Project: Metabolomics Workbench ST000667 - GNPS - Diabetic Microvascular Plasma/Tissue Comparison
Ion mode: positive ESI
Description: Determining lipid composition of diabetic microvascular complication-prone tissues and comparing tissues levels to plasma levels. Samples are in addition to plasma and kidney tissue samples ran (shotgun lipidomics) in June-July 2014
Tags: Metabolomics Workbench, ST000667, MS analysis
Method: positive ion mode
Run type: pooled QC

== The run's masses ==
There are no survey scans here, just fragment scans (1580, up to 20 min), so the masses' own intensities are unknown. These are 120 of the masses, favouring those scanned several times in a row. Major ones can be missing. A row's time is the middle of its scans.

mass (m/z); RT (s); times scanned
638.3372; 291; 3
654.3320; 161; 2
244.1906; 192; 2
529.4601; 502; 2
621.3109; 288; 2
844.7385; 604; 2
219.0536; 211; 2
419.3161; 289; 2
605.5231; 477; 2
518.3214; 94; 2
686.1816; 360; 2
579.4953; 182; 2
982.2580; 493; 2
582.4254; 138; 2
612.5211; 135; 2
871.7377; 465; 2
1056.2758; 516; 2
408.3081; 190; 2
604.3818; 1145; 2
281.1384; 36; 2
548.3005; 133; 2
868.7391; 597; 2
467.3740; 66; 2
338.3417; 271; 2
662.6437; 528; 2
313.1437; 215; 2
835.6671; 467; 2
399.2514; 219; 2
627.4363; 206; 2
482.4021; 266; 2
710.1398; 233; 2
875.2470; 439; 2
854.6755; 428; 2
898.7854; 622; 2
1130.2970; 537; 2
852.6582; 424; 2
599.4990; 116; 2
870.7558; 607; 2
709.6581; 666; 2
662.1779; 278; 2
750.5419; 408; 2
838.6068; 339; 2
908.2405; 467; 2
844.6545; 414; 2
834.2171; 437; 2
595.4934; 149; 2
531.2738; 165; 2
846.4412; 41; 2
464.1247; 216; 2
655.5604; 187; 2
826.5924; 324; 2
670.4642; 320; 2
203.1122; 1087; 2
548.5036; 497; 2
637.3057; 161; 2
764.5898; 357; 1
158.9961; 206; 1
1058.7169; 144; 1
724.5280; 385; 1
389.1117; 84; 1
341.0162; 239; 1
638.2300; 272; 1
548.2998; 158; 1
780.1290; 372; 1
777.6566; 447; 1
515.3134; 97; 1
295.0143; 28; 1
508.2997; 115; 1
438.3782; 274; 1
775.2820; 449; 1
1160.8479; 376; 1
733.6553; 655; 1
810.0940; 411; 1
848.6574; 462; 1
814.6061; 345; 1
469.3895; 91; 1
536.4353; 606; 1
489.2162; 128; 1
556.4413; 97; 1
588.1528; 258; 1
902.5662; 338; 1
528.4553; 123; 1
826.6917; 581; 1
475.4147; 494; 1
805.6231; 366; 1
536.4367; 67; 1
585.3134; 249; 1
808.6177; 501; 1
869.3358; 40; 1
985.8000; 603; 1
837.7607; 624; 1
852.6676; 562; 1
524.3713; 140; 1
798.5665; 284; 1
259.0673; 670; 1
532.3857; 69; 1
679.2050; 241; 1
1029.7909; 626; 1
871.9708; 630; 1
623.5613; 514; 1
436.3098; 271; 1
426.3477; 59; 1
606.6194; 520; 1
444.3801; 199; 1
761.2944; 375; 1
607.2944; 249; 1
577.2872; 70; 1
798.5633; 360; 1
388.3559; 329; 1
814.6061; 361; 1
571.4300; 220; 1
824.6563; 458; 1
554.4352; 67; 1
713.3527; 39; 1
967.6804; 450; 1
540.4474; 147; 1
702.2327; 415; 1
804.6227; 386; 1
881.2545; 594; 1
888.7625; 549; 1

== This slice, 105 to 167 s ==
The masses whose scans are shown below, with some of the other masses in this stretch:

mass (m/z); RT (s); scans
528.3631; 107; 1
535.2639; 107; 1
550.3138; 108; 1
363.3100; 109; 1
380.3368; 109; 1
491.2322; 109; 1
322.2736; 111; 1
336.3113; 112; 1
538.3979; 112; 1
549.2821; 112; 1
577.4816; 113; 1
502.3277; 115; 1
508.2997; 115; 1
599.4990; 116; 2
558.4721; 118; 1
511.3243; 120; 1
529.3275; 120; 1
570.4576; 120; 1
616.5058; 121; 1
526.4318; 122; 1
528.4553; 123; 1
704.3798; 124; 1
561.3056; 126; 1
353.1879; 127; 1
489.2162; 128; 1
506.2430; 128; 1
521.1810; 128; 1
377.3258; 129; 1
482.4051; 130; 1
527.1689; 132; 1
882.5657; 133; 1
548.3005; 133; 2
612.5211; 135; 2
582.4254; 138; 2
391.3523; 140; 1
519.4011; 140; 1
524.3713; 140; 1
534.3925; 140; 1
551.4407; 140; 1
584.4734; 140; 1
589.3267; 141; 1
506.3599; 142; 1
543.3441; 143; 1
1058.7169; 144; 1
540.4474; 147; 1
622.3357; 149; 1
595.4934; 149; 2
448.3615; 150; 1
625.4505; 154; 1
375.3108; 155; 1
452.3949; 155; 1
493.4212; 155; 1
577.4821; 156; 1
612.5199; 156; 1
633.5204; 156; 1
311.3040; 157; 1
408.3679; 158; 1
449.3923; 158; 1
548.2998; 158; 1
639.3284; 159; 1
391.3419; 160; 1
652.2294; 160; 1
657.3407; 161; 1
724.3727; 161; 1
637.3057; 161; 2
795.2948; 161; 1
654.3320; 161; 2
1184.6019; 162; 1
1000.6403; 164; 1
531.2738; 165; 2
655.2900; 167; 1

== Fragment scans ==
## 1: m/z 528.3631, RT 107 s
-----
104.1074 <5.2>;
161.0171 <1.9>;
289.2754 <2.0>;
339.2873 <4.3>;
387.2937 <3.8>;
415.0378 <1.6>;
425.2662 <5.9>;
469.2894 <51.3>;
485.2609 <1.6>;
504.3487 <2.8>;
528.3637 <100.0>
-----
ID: Mass differences fit C3H9N to 469.2894. Small ions: 104.1074 C5H14NO+.

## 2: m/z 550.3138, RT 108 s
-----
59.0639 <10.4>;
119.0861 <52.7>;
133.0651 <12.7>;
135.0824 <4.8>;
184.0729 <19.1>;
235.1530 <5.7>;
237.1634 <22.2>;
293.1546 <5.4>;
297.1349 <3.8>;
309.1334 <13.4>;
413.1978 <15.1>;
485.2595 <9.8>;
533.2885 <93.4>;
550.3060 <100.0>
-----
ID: Mass differences fit NH3 to 533.2885. Small ions: 119.0861 C9H11+.

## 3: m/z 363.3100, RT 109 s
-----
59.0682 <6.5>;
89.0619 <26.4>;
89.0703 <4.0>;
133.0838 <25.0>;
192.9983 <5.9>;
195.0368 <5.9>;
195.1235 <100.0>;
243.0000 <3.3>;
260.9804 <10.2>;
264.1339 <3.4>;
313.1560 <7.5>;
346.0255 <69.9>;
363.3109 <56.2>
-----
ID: Likely 3,6,9,12-Tetraoxatetracosan-1-ol, CCCCCCCCCCCCOCCOCCOCCOCCO or a close isomer (C20H42O5, [M+H]+).

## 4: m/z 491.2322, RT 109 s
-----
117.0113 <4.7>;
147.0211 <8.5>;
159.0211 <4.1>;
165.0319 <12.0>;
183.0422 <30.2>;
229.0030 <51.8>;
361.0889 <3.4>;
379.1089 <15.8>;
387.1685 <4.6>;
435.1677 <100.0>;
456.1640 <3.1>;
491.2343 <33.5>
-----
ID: Best ion formula, uncertain: C23H41O7P2+.
Peak formulas, by exact mass: 491.2343 C23H41O7P2+ precursor; 435.1677 C19H33O7P2+ (C4H8 lost); 387.1685 C15H33O7P2+; 379.1089 C15H25O7P2+; 229.0030 C5H11O6P2+; 165.0319 C5H10O4P+; 159.0211 C6H8O3P+; 147.0211 C5H8O3P+

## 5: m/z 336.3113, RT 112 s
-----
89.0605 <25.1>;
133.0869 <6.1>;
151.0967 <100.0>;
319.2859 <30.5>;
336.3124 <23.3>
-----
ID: Likely Triethylene Glycol Monododecyl Ether, CCCCCCCCCCCCOCCOCCOCCO or a close isomer (C18H38O4, [M+NH4]+). Class: Organooxygen compounds.
Peak formulas, by exact mass: 336.3124 C18H42NO4+ precursor; 319.2859 C18H39O4+ (NH3 lost); 151.0967 C6H15O4+

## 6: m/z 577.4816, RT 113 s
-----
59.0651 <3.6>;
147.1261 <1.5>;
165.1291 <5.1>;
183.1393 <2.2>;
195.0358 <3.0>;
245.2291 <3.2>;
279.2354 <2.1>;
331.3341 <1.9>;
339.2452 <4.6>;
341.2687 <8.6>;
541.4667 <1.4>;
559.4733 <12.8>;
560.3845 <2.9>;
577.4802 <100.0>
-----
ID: Best ion formula, uncertain: C36H65O5+.

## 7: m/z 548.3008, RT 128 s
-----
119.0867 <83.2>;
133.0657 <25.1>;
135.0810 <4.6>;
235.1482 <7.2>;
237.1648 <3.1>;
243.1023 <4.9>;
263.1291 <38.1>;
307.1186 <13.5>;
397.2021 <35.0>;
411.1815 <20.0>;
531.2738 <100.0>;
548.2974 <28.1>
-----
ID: C33H42NO6+; most likely C33H38O6 as [M+NH4]+. No structure assigned.
Peak formulas, by exact mass: 548.2974 C33H42NO6+ precursor; 531.2738 C33H39O6+ (NH3 lost); 411.1815 C24H27O6+; 397.2021 C24H29O5+; 307.1186 C16H19O6+; 263.1291 C15H19O4+; 243.1023 C15H15O3+; 235.1482 C18H19+; 135.0810 C9H11O+; 133.0657 C9H9O+; 119.0867 C9H11+

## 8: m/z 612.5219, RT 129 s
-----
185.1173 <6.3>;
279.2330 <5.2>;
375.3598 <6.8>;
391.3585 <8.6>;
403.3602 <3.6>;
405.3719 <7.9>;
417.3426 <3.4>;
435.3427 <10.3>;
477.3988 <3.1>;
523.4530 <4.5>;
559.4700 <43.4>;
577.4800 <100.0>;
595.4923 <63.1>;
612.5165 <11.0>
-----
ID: C36H70NO6+; most likely C36H66O6 as [M+NH4]+. No structure assigned.
Peak formulas, by exact mass: 612.5165 C36H70NO6+ precursor; 595.4923 C36H67O6+ (NH3 lost); 577.4800 C36H65O5+ (H2O + NH3 lost); 559.4700 C36H63O4+ (2 H2O + NH3 lost); 523.4530 C36H59O2+; 405.3719 C27H49O2+; 391.3585 C26H47O2+; 279.2330 C18H31O2+; 185.1173 C10H17O3+

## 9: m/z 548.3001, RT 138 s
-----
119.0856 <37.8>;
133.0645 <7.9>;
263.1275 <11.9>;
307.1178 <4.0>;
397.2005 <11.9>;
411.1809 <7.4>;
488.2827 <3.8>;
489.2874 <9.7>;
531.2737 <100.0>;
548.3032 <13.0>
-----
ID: C33H42NO6+; most likely C33H38O6 as [M+NH4]+. No structure assigned.
Peak formulas, by exact mass: 548.3032 C33H42NO6+ precursor; 531.2737 C33H39O6+ (NH3 lost); 411.1809 C24H27O6+; 397.2005 C24H29O5+; 307.1178 C16H19O6+; 263.1275 C15H19O4+; 133.0645 C9H9O+; 119.0856 C9H11+

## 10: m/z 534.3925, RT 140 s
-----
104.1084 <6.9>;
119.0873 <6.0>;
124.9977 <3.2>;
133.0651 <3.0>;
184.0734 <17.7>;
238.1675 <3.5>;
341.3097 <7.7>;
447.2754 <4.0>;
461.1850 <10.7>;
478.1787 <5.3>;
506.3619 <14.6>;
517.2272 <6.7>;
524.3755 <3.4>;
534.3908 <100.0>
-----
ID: Best ion formula, uncertain: C28H57NO6P+.

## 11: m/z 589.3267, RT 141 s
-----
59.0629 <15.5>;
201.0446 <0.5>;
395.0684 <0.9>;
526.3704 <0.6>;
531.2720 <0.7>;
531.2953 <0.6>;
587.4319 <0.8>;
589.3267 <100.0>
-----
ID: Best ion formula, uncertain: C35H45N2O6+. Another ion of the same compound would help confirm this.

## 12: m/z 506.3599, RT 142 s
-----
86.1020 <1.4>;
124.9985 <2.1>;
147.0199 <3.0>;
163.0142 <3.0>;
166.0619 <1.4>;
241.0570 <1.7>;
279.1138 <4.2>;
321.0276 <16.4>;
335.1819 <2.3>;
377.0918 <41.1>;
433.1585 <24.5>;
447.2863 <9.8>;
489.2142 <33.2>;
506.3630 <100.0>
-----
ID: Best ion formula, uncertain: C26H53NO6P+. Much of the strong signal is not assigned to this ion.

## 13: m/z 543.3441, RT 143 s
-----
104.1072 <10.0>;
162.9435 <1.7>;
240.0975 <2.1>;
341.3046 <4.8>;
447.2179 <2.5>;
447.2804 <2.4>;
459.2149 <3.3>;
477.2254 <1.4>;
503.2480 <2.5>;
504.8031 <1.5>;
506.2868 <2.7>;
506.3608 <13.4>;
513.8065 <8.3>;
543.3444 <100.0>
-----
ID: Small ions: 104.1072 C5H14NO+. Possible markers: 104.1072 (choline).

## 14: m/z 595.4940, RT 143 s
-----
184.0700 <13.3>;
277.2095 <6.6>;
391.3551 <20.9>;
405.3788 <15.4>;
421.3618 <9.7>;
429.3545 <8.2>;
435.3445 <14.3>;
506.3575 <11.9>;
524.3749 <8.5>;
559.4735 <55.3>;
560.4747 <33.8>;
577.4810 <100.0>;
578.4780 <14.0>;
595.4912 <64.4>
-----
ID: C36H67O6+; most likely C36H66O6 as [M+H]+. No structure assigned. A better scan would help confirm this.
Peak formulas, by exact mass: 595.4912 C36H67O6+ precursor; 577.4810 C36H65O5+ (H2O lost); 559.4735 C36H63O4+ (2 H2O lost); 435.3445 C27H47O4+; 391.3551 C26H47O2+
Ranked candidates for C36H66O6 [M+H]+: CCCCCCC(O)CC=CCCCCCCC(C(=O)O)C(=CCC(O)CCCCCC)CCCCCCCC(=O)O (4%); CCCCCCC(O)CC=CCCCCCCC(C(=O)O)C(=CCCCCCCCCO)CCCCCCCC(=O)O (3%); none of these (93%)

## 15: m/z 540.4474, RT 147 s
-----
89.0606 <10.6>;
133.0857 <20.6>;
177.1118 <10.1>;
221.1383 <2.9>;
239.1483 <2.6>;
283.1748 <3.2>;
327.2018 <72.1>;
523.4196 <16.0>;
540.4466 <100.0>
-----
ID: C28H62NO8+; most likely C28H58O8 as [M+NH4]+. No structure assigned.
Peak formulas, by exact mass: 540.4466 C28H62NO8+ precursor; 523.4196 C28H59O8+ (NH3 lost); 327.2018 C14H31O8+; 283.1748 C12H27O7+
Ranked candidates for C28H58O8 [M+NH4]+: CCCCCCCCCCCCCCOCCOCCOCCOCCOCCOCCOCCO (26%); CCCCCCCCCCCCC(C)OCCOCCOCCOCCOCCOCCOCCO (in silico) (6%); none of these (68%)

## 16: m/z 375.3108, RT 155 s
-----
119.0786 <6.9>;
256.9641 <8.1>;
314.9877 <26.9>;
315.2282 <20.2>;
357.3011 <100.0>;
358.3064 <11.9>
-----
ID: Best ion formula, uncertain: C21H43O5+.
Peak formulas, by exact mass: 357.3011 C21H41O4+ (H2O lost)

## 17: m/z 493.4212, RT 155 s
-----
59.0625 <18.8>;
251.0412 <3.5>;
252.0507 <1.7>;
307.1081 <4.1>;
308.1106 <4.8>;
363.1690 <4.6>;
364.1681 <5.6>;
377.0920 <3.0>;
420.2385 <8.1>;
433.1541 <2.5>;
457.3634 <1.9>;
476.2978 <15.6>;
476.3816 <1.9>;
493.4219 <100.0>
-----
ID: Ion formula C26H57N2O6+; adduct and structure open. Another ion of the same compound would help confirm this.

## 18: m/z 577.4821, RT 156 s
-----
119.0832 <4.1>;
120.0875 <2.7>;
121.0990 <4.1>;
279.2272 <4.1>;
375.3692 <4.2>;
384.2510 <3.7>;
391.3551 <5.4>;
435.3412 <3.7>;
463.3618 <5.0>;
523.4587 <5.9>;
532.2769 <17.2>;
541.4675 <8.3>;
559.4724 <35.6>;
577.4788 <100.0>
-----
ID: Best ion formula, uncertain: C36H65O5+. This spectrum alone may not be enough to confirm it.

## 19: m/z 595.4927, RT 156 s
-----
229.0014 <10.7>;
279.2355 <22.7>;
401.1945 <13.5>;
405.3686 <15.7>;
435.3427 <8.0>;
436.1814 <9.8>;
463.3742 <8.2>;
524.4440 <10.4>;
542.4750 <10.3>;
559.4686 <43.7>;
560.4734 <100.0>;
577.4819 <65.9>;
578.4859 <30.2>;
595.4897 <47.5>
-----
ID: Ion formula C36H67O6+; adduct and structure open. A better scan would help confirm this.

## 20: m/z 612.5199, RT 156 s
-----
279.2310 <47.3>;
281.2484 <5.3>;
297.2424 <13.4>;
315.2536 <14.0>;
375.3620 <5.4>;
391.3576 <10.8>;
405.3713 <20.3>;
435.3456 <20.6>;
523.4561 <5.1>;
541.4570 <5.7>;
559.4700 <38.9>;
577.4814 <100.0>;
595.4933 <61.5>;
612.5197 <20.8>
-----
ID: C36H70NO6+; most likely C36H66O6 as [M+NH4]+. No structure assigned.
Peak formulas, by exact mass: 612.5197 C36H70NO6+ precursor; 595.4933 C36H67O6+ (NH3 lost); 577.4814 C36H65O5+ (H2O + NH3 lost); 559.4700 C36H63O4+ (2 H2O + NH3 lost); 405.3713 C27H49O2+; 391.3576 C26H47O2+; 375.3620 C26H47O+; 315.2536 C18H35O4+; 297.2424 C18H33O3+; 281.2484 C18H33O2+; 279.2310 C18H31O2+

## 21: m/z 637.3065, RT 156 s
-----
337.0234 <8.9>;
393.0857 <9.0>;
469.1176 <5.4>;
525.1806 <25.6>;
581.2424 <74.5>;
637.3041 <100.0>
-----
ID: Best ion formula, uncertain: C33H51O8P2+. Another ion of the same compound would help confirm this.
Peak formulas, by exact mass: 637.3041 C33H51O8P2+ precursor; 581.2424 C29H43O8P2+ (C4H8 lost); 525.1806 C25H35O8P2+; 469.1176 C21H27O8P2+; 393.0857 C15H23O8P2+; 337.0234 C11H15O8P2+

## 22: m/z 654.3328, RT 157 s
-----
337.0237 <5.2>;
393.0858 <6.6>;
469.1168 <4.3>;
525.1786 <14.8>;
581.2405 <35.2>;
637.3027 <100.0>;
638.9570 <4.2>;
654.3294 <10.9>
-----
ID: [M+NH4]+ of C33H50O8P2; best candidate, uncertain: CC(C)(C)c1ccc(OP2(=O)OCC3(CO2)COP(=O)(Oc2ccc(C(C)(C)C)cc2C(C)(C)C)OC3)c(C(C)(C)C)c1.
Peak formulas, by exact mass: 654.3294 C33H54NO8P2+ precursor; 637.3027 C33H51O8P2+ (NH3 lost); 581.2405 C29H43O8P2+ (C4H11N lost); 525.1786 C25H35O8P2+; 469.1168 C21H27O8P2+; 393.0858 C15H23O8P2+; 337.0237 C11H15O8P2+
Ranked candidates for C33H50O8P2 [M+NH4]+: CC(C)(C)c1ccc(OP2(=O)OCC3(CO2)COP(=O)(Oc2ccc(C(C)(C)C)cc2C(C)(C)C)OC3)c(C(C)(C)C)c1 (50%); none of these (50%)

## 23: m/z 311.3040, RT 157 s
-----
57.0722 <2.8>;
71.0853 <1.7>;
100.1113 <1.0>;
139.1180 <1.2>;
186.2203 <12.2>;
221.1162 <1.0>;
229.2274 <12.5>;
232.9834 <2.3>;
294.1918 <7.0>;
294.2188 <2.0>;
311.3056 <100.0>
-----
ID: Small ions: 100.1113 C6H14N+, 71.0853 C5H11+.

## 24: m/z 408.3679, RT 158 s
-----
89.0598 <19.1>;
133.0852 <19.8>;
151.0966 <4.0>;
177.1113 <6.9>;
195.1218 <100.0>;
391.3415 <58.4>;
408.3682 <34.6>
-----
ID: Tentatively 2-[2-[2-(2-tetradecoxyethoxy)ethoxy]ethoxy]ethanol, CCCCCCCCCCCCCCOCCOCCOCCOCCO or a related isomer (C22H46O5, [M+NH4]+). Class: Organooxygen compounds.
Peak formulas, by exact mass: 408.3682 C22H50NO5+ precursor; 391.3415 C22H47O5+ (NH3 lost); 195.1218 C8H19O5+; 151.0966 C6H15O4+

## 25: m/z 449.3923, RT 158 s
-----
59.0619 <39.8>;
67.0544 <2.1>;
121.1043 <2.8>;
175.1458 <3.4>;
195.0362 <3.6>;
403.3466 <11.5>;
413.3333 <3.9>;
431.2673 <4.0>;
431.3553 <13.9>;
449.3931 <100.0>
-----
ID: Best ion formula, uncertain: C24H53N2O5+. Another ion of the same compound would help confirm this.

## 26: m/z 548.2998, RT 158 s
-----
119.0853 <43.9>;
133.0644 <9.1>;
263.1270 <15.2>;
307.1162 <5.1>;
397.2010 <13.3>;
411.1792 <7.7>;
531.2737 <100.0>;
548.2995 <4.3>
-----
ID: C33H42NO6+; most likely C33H38O6 as [M+NH4]+. No structure assigned.
Peak formulas, by exact mass: 548.2995 C33H42NO6+ precursor; 531.2737 C33H39O6+ (NH3 lost); 411.1792 C24H27O6+; 397.2010 C24H29O5+; 307.1162 C16H19O6+; 263.1270 C15H19O4+; 133.0644 C9H9O+; 119.0853 C9H11+

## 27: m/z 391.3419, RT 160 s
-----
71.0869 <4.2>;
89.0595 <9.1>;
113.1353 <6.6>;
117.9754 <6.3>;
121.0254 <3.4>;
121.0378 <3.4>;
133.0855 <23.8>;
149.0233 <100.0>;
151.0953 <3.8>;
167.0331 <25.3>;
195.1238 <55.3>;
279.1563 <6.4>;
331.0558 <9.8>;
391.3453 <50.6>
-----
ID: Comes out with scan 24, and together they fit one molecule, C22H46O5, as [M+NH4]+ there and [M+H]+ here. Going by this scan only: Small ions: 89.0595 C4H9O2+. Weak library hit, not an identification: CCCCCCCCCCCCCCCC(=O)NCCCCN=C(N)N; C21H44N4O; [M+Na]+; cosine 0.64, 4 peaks.

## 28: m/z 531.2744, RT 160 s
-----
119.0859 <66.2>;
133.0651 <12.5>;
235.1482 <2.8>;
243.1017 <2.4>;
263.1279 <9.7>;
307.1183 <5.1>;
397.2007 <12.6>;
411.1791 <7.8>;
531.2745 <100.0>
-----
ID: Best ion formula, uncertain: C33H39O6+. Another ion of the same compound would help confirm this.
Peak formulas, by exact mass: 531.2745 C33H39O6+ precursor; 411.1791 C24H27O6+; 397.2007 C24H29O5+; 307.1183 C16H19O6+; 263.1279 C15H19O4+; 235.1482 C18H19+; 133.0651 C9H9O+; 119.0859 C9H11+

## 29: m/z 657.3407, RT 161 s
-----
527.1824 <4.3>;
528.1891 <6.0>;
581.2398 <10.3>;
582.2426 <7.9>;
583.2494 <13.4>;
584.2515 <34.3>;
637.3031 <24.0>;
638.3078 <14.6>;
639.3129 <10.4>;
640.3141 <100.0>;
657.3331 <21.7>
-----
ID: Mass differences fit NH3 to 640.3141. Candidate ion formulas, none certain: C41H45N4O4+ 0.11.

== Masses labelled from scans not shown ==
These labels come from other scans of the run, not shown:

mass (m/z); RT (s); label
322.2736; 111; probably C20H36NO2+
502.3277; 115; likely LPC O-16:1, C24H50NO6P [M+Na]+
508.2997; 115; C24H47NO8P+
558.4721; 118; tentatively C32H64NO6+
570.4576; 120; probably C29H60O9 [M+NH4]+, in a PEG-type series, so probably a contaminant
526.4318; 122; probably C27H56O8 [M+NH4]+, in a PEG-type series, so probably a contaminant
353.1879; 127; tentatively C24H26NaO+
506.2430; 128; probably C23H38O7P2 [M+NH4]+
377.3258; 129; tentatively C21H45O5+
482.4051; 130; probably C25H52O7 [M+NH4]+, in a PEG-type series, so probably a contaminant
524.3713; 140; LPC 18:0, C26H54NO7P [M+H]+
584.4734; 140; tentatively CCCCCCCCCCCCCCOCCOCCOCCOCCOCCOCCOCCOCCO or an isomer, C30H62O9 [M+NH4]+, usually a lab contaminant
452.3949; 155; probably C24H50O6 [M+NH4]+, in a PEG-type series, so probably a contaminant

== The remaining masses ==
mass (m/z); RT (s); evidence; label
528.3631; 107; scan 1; no label
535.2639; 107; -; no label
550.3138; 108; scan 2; no label
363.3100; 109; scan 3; likely 3,6,9,12-Tetraoxatetracosan-1-ol or an isomer, C20H42O5 [M+H]+, usually a lab contaminant
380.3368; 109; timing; probably [M+NH4]+ of the molecule that gives 363.3100 (likely 3,6,9,12-Tetraoxatetracosan-1-ol or an isomer), usually a lab contaminant
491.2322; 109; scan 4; tentatively C23H41O7P2+
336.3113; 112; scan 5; likely Triethylene Glycol Monododecyl Ether or an isomer, C18H38O4 [M+NH4]+, usually a lab contaminant
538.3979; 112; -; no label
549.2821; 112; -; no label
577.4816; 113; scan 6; tentatively C36H65O5+
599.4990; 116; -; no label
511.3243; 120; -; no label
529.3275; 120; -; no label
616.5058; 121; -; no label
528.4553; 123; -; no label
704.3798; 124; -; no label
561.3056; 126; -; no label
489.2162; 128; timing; probably [M+H]+ of the molecule that gives 506.2430 (C23H38O7P2)
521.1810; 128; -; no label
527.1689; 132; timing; probably [M+K]+ of the molecule that gives 506.2430 (C23H38O7P2)
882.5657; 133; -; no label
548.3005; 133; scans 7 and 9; probably C33H38O6 [M+NH4]+
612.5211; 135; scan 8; probably C36H66O6 [M+NH4]+
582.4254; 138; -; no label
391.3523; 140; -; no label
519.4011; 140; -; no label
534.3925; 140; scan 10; tentatively C28H57NO6P+
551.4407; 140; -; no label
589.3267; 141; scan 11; tentatively C35H45N2O6+
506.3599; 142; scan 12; tentatively C26H53NO6P+ (the spectrum may be mixed)
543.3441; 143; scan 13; no label
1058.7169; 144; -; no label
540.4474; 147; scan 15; probably C28H58O8 [M+NH4]+, in a PEG-type series, so probably a contaminant
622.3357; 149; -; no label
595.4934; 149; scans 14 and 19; probably C36H66O6 [M+H]+
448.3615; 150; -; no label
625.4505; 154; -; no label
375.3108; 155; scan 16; tentatively C21H43O5+
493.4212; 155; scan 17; probably C26H57N2O6+
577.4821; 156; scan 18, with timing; probably [M+H-H2O]+ of the molecule that gives 612.5199 (C36H66O6)
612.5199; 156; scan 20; probably C36H66O6 [M+NH4]+
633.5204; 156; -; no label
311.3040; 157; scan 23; no label
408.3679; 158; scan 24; tentatively 2-[2-[2-(2-tetradecoxyethoxy)ethoxy]ethoxy]ethanol or an isomer, C22H46O5 [M+NH4]+, usually a lab contaminant
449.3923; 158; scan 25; tentatively C24H53N2O5+
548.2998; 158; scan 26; probably C33H38O6 [M+NH4]+
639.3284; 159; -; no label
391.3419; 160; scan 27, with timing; probably [M+H]+ of the molecule that gives 408.3679 (C22H46O5), usually a lab contaminant
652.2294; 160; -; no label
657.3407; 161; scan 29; no label
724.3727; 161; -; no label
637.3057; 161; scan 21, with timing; probably [M+H]+ of the molecule that gives 654.3320 (C33H50O8P2), usually a lab contaminant
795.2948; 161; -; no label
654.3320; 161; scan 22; tentatively CC(C)(C)c1ccc(OP2(=O)OCC3(CO2)COP(=O)(Oc2ccc(C(C)(C)C)cc2C(C)(C)C)OC3)c(C(C)(C)C)c1, C33H50O8P2 [M+NH4]+, usually a lab contaminant
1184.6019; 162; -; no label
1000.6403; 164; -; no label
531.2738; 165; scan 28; tentatively C33H39O6+
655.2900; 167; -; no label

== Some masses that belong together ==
- At 109 s, 2 masses probably come from one molecule, likely 3,6,9,12-Tetraoxatetracosan-1-ol or an isomer (C20H42O5), usually a lab contaminant: 363.3100 [M+H]+ and 380.3368 [M+NH4]+.
- At 128 s, 3 masses probably come from one molecule, C23H38O7P2: 506.2430 [M+NH4]+, 489.2162 [M+H]+ and 527.1689 [M+K]+.
- At 156 s, 2 masses probably come from one molecule, C36H66O6: 612.5199 [M+NH4]+ and 577.4821 [M+H-H2O]+.
- At 158 s, 2 masses probably come from one molecule, tentatively 2-[2-[2-(2-tetradecoxyethoxy)ethoxy]ethoxy]ethanol or an isomer (C22H46O5), usually a lab contaminant: 408.3679 [M+NH4]+ and 391.3419 [M+H]+.
- At 161 s, 2 masses probably come from one molecule, tentatively CC(C)(C)c1ccc(OP2(=O)OCC3(CO2)COP(=O)(Oc2ccc(C(C)(C)C)cc2C(C)(C)C)OC3)c(C(C)(C)C)c1 (C33H50O8P2), usually a lab contaminant: 654.3320 [M+NH4]+ and 637.3057 [M+H]+.